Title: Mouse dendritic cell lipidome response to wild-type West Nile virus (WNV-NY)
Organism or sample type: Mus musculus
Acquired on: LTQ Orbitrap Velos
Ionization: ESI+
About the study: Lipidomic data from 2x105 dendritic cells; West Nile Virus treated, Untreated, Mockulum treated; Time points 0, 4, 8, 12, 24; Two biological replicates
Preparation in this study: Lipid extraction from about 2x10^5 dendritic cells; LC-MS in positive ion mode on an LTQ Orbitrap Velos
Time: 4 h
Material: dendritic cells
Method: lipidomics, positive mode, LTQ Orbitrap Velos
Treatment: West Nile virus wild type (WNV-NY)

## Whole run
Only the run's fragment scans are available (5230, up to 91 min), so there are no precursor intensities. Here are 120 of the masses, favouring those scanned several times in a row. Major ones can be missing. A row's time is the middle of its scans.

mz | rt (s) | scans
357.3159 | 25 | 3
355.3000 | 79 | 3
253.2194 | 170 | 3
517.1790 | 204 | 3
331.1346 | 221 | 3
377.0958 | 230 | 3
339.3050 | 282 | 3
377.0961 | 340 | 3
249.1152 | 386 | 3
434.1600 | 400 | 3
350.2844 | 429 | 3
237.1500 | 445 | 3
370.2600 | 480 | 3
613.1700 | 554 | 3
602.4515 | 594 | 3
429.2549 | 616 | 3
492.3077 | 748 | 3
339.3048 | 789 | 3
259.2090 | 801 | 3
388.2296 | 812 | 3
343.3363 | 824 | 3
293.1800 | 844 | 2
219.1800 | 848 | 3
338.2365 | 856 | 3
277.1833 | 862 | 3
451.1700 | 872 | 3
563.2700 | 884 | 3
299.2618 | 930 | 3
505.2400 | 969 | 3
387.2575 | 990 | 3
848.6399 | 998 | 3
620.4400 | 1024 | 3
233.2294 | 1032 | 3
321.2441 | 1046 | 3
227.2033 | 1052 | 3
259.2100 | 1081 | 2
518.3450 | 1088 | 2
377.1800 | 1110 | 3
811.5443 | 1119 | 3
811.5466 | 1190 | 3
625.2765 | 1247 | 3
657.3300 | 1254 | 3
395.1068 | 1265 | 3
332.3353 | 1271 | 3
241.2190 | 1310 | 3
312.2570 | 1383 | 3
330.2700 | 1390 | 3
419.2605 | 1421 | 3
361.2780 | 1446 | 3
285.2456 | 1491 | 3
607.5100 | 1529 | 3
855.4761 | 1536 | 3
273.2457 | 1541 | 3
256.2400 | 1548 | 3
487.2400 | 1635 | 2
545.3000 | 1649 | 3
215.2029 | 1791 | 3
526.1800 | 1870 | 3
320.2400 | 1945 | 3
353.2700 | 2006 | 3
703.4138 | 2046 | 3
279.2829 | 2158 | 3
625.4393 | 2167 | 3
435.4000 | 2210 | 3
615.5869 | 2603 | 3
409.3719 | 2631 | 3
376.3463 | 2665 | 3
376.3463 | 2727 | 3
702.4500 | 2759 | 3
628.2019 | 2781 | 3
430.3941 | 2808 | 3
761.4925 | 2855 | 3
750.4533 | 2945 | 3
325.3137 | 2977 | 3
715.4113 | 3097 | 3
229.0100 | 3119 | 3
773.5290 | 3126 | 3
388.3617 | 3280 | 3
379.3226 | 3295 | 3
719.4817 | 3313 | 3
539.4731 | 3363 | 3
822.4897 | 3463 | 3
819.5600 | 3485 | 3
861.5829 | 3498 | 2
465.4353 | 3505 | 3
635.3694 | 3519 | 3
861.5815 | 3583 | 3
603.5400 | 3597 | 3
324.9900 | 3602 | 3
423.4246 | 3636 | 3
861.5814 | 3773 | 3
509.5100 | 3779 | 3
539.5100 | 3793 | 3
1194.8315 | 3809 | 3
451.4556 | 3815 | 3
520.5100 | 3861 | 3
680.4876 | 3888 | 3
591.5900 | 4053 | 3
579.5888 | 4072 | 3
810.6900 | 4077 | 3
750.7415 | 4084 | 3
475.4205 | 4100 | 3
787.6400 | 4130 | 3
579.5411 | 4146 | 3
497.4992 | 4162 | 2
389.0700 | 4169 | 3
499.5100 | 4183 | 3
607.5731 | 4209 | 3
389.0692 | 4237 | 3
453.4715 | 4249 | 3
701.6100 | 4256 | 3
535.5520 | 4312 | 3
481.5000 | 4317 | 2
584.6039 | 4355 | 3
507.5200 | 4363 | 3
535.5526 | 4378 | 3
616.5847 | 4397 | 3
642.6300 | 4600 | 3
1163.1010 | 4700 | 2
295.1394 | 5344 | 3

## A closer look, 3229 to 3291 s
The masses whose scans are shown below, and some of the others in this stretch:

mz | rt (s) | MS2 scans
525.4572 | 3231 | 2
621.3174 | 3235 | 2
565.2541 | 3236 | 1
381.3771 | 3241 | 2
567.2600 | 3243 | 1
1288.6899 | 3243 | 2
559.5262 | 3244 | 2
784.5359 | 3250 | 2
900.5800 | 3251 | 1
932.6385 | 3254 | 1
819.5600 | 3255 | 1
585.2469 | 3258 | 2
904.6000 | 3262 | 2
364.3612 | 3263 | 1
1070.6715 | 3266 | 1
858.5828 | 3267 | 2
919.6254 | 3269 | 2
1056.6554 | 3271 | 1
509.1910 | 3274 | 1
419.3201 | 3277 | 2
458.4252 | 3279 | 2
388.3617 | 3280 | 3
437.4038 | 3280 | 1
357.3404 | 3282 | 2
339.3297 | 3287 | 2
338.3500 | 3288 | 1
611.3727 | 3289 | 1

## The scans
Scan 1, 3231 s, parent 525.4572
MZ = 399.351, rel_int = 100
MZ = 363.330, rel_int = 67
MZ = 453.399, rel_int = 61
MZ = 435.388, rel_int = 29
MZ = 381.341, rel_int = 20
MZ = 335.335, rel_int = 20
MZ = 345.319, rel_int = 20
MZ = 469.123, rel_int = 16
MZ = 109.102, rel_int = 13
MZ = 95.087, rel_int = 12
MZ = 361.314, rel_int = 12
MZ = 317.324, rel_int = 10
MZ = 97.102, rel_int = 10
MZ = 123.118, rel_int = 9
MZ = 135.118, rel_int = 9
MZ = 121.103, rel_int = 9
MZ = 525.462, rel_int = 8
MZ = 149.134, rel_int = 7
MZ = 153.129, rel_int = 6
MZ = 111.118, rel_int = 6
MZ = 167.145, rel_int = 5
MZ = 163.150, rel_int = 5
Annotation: Candidate ion formulas, none certain: C32H61O5+, score 0.79. Top candidate: [M+H]+ of C32H60O5. If C32H61O5+: fragment formulas: 453.399 C28H53O4+, 435.388 C28H51O3+, 399.351 C24H47O4+, 381.341 C24H45O3+, 363.330 C24H43O2+, 335.335 C23H43O+, 317.324 C23H41+, 167.145 C11H19O+, 163.150 C12H19+, 153.129 C10H17O+, 149.134 C11H17+, 135.118 C10H15+, 123.118 C9H15+, 121.103 C9H13+, 111.118 C8H15+, 109.102 C8H13+, 97.102 C7H13+, 95.087 C7H11+.

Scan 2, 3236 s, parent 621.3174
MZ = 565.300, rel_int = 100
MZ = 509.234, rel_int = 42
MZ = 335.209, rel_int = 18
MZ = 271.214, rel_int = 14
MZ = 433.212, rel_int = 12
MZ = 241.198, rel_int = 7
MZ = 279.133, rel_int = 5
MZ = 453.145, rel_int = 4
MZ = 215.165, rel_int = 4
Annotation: The ion is C33H51O7P2+. This scan alone may not settle the call. Some main peaks are unassigned, so the spectrum may be mixed.

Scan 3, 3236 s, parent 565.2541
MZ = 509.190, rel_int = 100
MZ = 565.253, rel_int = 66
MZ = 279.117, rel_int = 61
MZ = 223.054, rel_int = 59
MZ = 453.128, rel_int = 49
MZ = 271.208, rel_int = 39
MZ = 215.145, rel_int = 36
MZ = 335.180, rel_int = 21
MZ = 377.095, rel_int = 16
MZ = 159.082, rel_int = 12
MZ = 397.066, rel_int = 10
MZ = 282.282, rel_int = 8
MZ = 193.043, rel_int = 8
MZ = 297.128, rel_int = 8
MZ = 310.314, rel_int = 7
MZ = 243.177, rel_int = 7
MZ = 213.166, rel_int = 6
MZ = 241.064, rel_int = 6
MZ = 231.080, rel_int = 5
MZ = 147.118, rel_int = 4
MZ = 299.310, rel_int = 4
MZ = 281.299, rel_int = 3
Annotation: Best ion formula, uncertain: C29H43O7P2+.
Annotated peaks:
565.253 C29H43O7P2+ (precursor)
509.190 C25H35O7P2+ (C4H8 lost)
453.128 C21H27O7P2+
397.066 C17H19O7P2+
377.095 C15H23O7P2+
271.208 C19H27O+
243.177 C17H23O+
241.064 C11H14O4P+
215.145 C15H19O+
213.166 C16H21+
159.082 C11H11O+
147.118 C11H15+

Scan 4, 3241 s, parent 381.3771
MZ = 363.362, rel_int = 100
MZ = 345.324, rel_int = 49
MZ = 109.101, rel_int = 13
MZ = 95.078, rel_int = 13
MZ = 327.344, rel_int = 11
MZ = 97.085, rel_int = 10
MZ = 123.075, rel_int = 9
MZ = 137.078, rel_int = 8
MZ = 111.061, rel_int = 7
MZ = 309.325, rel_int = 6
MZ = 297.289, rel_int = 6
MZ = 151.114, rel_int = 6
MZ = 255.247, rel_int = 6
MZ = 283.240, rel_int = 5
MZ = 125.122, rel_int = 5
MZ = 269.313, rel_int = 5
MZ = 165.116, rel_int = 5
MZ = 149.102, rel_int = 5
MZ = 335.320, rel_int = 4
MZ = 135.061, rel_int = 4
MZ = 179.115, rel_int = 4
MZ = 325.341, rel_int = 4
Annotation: The ion is C25H49O2+. This scan alone may not settle the call.

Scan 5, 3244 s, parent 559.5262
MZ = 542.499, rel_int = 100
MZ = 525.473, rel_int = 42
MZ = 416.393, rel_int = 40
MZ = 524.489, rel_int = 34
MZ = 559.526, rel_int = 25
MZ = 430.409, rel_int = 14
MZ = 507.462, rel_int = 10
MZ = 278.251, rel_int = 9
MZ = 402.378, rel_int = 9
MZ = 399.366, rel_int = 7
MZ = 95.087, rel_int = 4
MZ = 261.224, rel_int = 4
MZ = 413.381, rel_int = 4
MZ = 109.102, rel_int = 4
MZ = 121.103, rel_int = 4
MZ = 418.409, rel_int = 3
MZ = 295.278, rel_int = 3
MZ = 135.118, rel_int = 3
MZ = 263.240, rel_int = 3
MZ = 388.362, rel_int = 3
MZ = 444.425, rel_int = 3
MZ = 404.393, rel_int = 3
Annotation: Best ion formula, uncertain: C36H67N2O2+.
Annotated peaks:
559.526 C36H67N2O2+ (precursor)
542.499 C36H64NO2+ (NH3 lost)
524.489 C36H62NO+ (H2O + NH3 lost)
430.409 C29H52NO+
416.393 C28H50NO+
413.381 C29H49O+
402.378 C27H48NO+
399.366 C28H47O+
278.251 C18H32NO+
261.224 C18H29O+
95.087 C7H11+

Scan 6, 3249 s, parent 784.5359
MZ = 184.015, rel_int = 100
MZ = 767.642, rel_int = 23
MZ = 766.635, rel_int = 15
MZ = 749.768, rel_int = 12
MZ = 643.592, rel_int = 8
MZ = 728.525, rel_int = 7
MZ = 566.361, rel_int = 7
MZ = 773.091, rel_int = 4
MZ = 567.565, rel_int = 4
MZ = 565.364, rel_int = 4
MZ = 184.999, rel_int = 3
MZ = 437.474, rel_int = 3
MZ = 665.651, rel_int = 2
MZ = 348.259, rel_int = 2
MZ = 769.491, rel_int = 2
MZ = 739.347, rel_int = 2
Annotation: Best ion formula, uncertain: C48H70N3O6+. Another ion of the same compound would help confirm this.
Annotated peaks:
728.525 C47H70NO5+ (CN2O lost)
566.361 C33H48N3O5+

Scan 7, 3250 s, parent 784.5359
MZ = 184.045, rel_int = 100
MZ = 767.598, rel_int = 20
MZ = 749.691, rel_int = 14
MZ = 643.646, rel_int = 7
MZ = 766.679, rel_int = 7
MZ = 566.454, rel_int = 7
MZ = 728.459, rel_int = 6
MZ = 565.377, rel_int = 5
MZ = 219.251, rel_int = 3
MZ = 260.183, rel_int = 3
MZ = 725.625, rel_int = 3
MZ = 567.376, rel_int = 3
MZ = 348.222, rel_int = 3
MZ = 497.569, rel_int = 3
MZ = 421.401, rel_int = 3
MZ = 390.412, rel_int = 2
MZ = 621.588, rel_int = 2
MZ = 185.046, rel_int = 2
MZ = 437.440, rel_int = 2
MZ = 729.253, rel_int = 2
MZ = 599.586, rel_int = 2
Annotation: Best ion formula, uncertain: C48H70N3O6+. Another ion of the same compound would help confirm this. Some main peaks are unassigned, so the spectrum may be mixed.

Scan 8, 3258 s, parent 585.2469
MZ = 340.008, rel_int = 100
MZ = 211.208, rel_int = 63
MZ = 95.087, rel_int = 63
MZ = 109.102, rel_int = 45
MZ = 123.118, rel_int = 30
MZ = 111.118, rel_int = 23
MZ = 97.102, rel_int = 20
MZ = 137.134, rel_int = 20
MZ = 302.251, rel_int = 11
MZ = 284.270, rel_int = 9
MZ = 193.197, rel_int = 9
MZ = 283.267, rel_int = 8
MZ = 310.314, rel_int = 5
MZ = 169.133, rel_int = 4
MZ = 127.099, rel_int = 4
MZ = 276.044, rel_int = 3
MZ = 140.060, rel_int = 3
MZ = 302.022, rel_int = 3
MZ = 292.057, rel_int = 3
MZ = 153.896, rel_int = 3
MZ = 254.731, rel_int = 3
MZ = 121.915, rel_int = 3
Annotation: By mass alone: 111.118 C8H15+, 97.102 C7H13+.

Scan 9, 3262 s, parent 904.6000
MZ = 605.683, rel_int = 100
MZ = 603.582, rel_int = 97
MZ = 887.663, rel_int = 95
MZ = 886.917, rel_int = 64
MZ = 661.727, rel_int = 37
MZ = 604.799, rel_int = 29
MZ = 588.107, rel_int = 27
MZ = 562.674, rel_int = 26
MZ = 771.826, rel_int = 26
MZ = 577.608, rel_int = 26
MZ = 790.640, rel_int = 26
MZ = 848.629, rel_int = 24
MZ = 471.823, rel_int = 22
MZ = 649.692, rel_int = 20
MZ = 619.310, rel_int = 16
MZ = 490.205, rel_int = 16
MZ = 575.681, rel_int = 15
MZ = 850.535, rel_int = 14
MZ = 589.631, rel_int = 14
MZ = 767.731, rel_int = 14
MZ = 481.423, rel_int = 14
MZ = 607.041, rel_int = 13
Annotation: Best ion formula, uncertain: C47H87NO13P+.

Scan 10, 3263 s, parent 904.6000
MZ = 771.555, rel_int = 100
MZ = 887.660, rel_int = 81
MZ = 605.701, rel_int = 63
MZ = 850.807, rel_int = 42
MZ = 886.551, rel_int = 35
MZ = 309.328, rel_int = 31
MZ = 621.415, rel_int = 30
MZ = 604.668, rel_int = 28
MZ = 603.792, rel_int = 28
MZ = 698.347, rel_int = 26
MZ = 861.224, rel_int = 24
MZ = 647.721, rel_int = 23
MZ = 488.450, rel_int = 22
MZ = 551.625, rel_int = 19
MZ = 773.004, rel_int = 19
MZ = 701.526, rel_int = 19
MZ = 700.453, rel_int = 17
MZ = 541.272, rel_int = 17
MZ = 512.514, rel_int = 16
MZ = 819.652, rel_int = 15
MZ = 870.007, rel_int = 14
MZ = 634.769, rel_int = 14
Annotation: Best ion formula, uncertain: C47H87NO13P+. This scan alone may not settle the call. Some main peaks are unassigned, so the spectrum may be mixed.

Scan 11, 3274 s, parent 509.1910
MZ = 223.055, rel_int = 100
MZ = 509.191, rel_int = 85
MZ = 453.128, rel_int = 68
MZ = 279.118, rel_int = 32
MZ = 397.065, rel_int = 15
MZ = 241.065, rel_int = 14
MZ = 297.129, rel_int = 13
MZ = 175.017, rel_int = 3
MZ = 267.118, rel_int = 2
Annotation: Likely metal adduct ion.

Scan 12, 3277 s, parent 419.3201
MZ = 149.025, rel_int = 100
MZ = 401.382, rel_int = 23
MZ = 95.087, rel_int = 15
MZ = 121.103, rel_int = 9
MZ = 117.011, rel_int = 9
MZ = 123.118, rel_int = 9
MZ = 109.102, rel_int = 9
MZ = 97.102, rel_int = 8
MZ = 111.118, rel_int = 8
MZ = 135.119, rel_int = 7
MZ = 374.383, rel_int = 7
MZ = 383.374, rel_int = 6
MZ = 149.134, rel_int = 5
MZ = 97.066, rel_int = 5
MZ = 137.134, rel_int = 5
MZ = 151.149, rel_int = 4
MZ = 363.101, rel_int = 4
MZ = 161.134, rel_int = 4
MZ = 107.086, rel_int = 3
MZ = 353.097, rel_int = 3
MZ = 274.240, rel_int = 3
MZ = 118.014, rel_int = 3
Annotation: Tentatively Diisononyl phthalate, CC(C)CCCCCCOC(=O)c1ccccc1C(=O)OCCCCCCC(C)C or a related isomer (C26H42O4, [M+H]+). This scan alone may not settle the call.
Annotated peaks:
149.134 C11H17+
149.025 C8H5O3+
137.134 C10H17+
135.119 C10H15+
123.118 C9H15+
121.103 C9H13+
111.118 C8H15+
109.102 C8H13+
97.102 C7H13+
97.066 C6H9O+
95.087 C7H11+

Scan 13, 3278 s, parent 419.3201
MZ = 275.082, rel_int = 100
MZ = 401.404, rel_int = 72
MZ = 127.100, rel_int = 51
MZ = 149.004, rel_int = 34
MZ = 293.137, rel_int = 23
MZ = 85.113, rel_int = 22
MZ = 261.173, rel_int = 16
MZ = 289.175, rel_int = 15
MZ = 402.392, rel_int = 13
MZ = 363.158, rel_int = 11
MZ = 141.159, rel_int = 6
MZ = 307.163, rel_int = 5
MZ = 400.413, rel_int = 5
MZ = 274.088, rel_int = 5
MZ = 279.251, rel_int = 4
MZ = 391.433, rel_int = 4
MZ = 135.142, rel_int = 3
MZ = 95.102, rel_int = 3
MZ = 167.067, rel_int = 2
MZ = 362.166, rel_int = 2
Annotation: Best ion formula, uncertain: C26H43O4+. This scan alone may not settle the call. Some main peaks are unassigned, so the spectrum may be mixed.

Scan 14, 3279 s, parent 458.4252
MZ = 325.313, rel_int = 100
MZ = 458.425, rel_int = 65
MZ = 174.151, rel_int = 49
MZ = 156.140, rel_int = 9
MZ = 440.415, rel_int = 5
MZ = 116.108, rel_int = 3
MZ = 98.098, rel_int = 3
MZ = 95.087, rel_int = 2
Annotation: Ion C27H56NO4+, likely [M+H]+ of C27H55NO4; structure open. Likely class: Fatty Acyls.
Annotated peaks:
458.425 C27H56NO4+ (precursor)
440.415 C27H54NO3+ (H2O lost)
325.313 C21H41O2+
174.151 C9H20NO2+
156.140 C9H18NO+
Possible structures for C27H55NO4 [M+H]+ (probability):
CCCCCCCCCCCCCCCCCC(=O)OC(C)CN(CC(C)O)CC(C)O (in silico) (0.10)
none of these (0.90)

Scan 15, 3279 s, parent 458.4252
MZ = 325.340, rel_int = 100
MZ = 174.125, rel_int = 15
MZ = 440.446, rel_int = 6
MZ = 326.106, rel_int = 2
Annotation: Ion C27H56NO4+, likely [M+H]+ of C27H55NO4; structure open. Likely class: Fatty Acyls. This scan alone may not settle the call.

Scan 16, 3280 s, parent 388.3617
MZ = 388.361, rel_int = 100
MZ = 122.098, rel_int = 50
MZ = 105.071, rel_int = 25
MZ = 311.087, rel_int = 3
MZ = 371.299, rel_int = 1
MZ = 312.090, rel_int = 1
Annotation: Ion C26H46NO+, likely [M+H]+ of C26H45NO; structure open. Likely class: Fatty Acyls.
Annotated peaks:
388.361 C26H46NO+ (precursor)
122.098 C8H12N+
105.071 C8H9+
Possible structures for C26H45NO [M+H]+ (probability):
N-(2-phenylethyl)octadecanamide, CCCCCCCCCCCCCCCCCC(=O)NCCc1ccccc1 (in silico) (0.17)
none of these (0.83)

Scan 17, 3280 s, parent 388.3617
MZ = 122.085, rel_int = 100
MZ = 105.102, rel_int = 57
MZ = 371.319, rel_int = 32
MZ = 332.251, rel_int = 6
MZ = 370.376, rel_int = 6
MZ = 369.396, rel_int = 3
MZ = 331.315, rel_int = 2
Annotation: Best ion formula, uncertain: C26H46NO+. This scan alone may not settle the call. Some main peaks are unassigned, so the spectrum may be mixed.

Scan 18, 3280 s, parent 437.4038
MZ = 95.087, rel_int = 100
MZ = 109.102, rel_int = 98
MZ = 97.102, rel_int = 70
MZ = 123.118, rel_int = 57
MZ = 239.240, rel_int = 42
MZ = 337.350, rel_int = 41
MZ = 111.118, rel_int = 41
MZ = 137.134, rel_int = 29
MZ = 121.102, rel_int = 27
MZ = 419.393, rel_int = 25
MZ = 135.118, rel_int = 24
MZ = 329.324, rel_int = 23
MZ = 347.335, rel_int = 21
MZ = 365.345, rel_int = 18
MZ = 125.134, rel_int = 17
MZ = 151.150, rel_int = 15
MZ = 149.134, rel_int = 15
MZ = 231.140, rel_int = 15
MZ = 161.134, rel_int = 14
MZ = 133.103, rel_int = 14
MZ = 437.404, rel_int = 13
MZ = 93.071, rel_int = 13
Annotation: Best ion formula, uncertain: C28H53O3+.
Annotated peaks:
437.404 C28H53O3+ (precursor)
419.393 C28H51O2+ (H2O lost)
365.345 C24H45O2+ (C4H8O lost)
347.335 C24H43O+ (C4H10O2 lost)
337.350 C23H45O+
239.240 C16H31O+
161.134 C12H17+
151.150 C11H19+
149.134 C11H17+
137.134 C10H17+
135.118 C10H15+
133.103 C10H13+
125.134 C9H17+
123.118 C9H15+
121.102 C9H13+
111.118 C8H15+
109.102 C8H13+
97.102 C7H13+
95.087 C7H11+
93.071 C7H9+

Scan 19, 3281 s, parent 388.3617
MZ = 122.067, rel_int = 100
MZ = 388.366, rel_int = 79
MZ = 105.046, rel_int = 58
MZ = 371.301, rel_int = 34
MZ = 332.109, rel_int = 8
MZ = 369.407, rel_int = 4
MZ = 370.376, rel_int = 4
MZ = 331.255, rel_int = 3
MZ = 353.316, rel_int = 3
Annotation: The ion is C26H46NO+. This scan alone may not settle the call. Some main peaks are unassigned, so the spectrum may be mixed.

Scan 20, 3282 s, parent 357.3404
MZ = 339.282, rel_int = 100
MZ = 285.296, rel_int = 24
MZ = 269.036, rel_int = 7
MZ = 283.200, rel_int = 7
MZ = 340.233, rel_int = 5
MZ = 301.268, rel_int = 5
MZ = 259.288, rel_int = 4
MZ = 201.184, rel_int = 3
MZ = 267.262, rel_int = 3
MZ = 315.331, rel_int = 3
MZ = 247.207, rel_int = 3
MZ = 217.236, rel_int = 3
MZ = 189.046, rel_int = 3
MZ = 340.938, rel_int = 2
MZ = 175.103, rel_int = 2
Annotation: Best ion formula, uncertain: C22H45O3+. Another ion of the same compound would help confirm this. Some main peaks are unassigned, so the spectrum may be mixed.

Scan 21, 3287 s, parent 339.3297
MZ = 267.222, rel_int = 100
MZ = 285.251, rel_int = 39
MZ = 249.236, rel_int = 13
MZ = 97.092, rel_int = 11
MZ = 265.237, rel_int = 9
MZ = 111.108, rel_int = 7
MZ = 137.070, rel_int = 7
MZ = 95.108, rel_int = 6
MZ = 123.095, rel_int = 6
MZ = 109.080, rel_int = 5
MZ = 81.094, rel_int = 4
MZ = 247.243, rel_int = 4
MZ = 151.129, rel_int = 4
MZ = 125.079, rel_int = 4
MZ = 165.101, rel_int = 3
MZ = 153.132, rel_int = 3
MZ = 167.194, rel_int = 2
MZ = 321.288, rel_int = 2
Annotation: The ion is C22H43O2+. This scan alone may not settle the call. Some main peaks are unassigned, so the spectrum may be mixed.

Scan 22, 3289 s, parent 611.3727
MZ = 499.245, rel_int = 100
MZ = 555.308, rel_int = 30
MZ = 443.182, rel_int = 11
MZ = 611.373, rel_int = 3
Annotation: Best ion formula, uncertain: C40H52O3P+.
Annotated peaks:
611.373 C40H52O3P+ (precursor)
555.308 C36H44O3P+ (C4H8 lost)
499.245 C32H36O3P+
443.182 C28H28O3P+
Possible structures for C40H51O3P [M+H]+ (probability):
CC(C)(C)c1ccc(OP(Oc2ccc(-c3ccccc3)cc2)Oc2ccc(C(C)(C)C)cc2C(C)(C)C)c(C(C)(C)C)c1 (in silico) (0.10)
none of these (0.90)

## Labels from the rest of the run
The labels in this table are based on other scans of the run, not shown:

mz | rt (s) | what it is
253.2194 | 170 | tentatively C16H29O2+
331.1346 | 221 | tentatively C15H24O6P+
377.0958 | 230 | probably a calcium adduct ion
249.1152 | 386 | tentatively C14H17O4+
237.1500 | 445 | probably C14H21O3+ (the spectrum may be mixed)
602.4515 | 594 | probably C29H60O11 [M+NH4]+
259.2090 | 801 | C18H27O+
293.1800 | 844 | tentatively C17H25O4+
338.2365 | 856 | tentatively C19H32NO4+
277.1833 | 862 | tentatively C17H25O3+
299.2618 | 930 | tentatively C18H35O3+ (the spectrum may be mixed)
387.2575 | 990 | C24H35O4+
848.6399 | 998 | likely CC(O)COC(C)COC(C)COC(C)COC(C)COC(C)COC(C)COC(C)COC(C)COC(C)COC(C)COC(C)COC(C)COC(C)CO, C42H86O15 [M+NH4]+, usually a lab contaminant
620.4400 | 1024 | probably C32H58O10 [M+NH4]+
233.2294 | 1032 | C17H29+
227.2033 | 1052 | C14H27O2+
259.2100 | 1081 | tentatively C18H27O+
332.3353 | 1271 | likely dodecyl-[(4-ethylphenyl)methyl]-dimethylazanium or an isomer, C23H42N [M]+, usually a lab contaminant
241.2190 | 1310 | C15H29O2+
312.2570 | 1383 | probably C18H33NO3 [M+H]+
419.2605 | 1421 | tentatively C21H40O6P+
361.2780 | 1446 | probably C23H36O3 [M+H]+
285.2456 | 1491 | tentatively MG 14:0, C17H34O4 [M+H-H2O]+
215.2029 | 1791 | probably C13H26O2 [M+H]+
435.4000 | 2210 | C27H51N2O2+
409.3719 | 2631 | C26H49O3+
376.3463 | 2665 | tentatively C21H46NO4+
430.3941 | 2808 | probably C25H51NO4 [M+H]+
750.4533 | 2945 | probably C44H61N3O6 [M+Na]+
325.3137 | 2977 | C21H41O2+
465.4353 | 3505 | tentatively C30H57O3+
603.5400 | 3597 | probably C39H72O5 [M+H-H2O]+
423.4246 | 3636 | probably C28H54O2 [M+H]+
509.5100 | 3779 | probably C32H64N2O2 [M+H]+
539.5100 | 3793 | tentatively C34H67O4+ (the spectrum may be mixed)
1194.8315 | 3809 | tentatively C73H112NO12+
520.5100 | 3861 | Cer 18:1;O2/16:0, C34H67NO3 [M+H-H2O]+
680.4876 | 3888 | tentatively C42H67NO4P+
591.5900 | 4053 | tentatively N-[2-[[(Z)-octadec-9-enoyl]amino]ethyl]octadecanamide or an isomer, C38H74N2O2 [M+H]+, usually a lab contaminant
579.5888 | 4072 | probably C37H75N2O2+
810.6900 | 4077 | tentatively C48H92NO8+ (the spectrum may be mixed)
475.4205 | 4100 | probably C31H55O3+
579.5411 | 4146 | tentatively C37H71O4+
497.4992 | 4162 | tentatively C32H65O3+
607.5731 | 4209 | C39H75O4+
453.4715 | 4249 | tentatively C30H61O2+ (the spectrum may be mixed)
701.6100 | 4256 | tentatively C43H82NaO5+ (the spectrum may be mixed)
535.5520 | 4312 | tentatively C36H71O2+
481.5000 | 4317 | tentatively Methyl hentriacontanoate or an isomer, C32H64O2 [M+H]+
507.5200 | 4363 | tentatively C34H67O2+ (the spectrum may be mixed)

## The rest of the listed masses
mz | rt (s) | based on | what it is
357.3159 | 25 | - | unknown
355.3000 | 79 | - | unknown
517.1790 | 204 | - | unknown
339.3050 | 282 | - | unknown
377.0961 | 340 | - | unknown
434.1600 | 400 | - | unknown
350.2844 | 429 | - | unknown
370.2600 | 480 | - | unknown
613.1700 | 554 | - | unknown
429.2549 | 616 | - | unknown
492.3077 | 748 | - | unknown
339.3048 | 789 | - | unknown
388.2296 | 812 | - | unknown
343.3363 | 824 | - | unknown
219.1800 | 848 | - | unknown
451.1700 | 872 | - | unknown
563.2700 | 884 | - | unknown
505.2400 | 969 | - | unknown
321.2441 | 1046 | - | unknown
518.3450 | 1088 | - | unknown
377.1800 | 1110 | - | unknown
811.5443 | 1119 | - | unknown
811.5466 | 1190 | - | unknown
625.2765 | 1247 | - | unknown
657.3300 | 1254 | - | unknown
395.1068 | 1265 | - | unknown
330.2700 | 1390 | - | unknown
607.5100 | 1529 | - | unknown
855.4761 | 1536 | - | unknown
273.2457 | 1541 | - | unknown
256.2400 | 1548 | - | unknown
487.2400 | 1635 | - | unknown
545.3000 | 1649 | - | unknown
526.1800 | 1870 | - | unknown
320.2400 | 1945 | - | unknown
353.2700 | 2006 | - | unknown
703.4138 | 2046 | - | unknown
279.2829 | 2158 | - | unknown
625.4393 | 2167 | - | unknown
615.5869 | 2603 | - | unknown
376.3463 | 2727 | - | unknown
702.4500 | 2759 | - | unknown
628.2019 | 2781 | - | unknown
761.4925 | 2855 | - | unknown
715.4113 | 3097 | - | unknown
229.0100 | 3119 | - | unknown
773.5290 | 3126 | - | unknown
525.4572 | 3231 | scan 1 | unknown
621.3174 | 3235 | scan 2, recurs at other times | probably C33H51O7P2+ (the spectrum may be mixed) (perhaps background, or a peak's tail)
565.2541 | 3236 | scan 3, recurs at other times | tentatively C29H43O7P2+ (perhaps background, or a peak's tail)
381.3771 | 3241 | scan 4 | probably C25H49O2+
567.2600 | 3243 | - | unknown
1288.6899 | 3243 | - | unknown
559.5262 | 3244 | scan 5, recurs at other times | tentatively C36H67N2O2+ (perhaps background, or a peak's tail)
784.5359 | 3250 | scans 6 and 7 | tentatively C48H70N3O6+
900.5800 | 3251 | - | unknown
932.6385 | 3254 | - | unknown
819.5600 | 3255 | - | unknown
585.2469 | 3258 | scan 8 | unknown
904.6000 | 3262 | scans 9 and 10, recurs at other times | tentatively C47H87NO13P+ (perhaps background, or a peak's tail)
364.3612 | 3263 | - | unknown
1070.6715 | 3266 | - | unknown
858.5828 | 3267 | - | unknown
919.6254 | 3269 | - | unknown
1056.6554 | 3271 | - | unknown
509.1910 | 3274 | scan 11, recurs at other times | probably a metal adduct ion (perhaps background, or a peak's tail)
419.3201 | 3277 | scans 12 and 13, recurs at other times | tentatively Diisononyl phthalate or an isomer, C26H42O4 [M+H]+, usually a lab contaminant (perhaps background, or a peak's tail)
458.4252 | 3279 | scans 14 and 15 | probably C27H55NO4 [M+H]+
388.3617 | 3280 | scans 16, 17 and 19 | probably C26H45NO [M+H]+
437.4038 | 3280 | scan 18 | tentatively C28H53O3+
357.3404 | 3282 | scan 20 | tentatively C22H45O3+ (the spectrum may be mixed)
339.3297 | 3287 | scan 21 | probably C22H43O2+ (the spectrum may be mixed)
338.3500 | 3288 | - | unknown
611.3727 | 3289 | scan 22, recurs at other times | tentatively C40H52O3P+ (perhaps background, or a peak's tail)
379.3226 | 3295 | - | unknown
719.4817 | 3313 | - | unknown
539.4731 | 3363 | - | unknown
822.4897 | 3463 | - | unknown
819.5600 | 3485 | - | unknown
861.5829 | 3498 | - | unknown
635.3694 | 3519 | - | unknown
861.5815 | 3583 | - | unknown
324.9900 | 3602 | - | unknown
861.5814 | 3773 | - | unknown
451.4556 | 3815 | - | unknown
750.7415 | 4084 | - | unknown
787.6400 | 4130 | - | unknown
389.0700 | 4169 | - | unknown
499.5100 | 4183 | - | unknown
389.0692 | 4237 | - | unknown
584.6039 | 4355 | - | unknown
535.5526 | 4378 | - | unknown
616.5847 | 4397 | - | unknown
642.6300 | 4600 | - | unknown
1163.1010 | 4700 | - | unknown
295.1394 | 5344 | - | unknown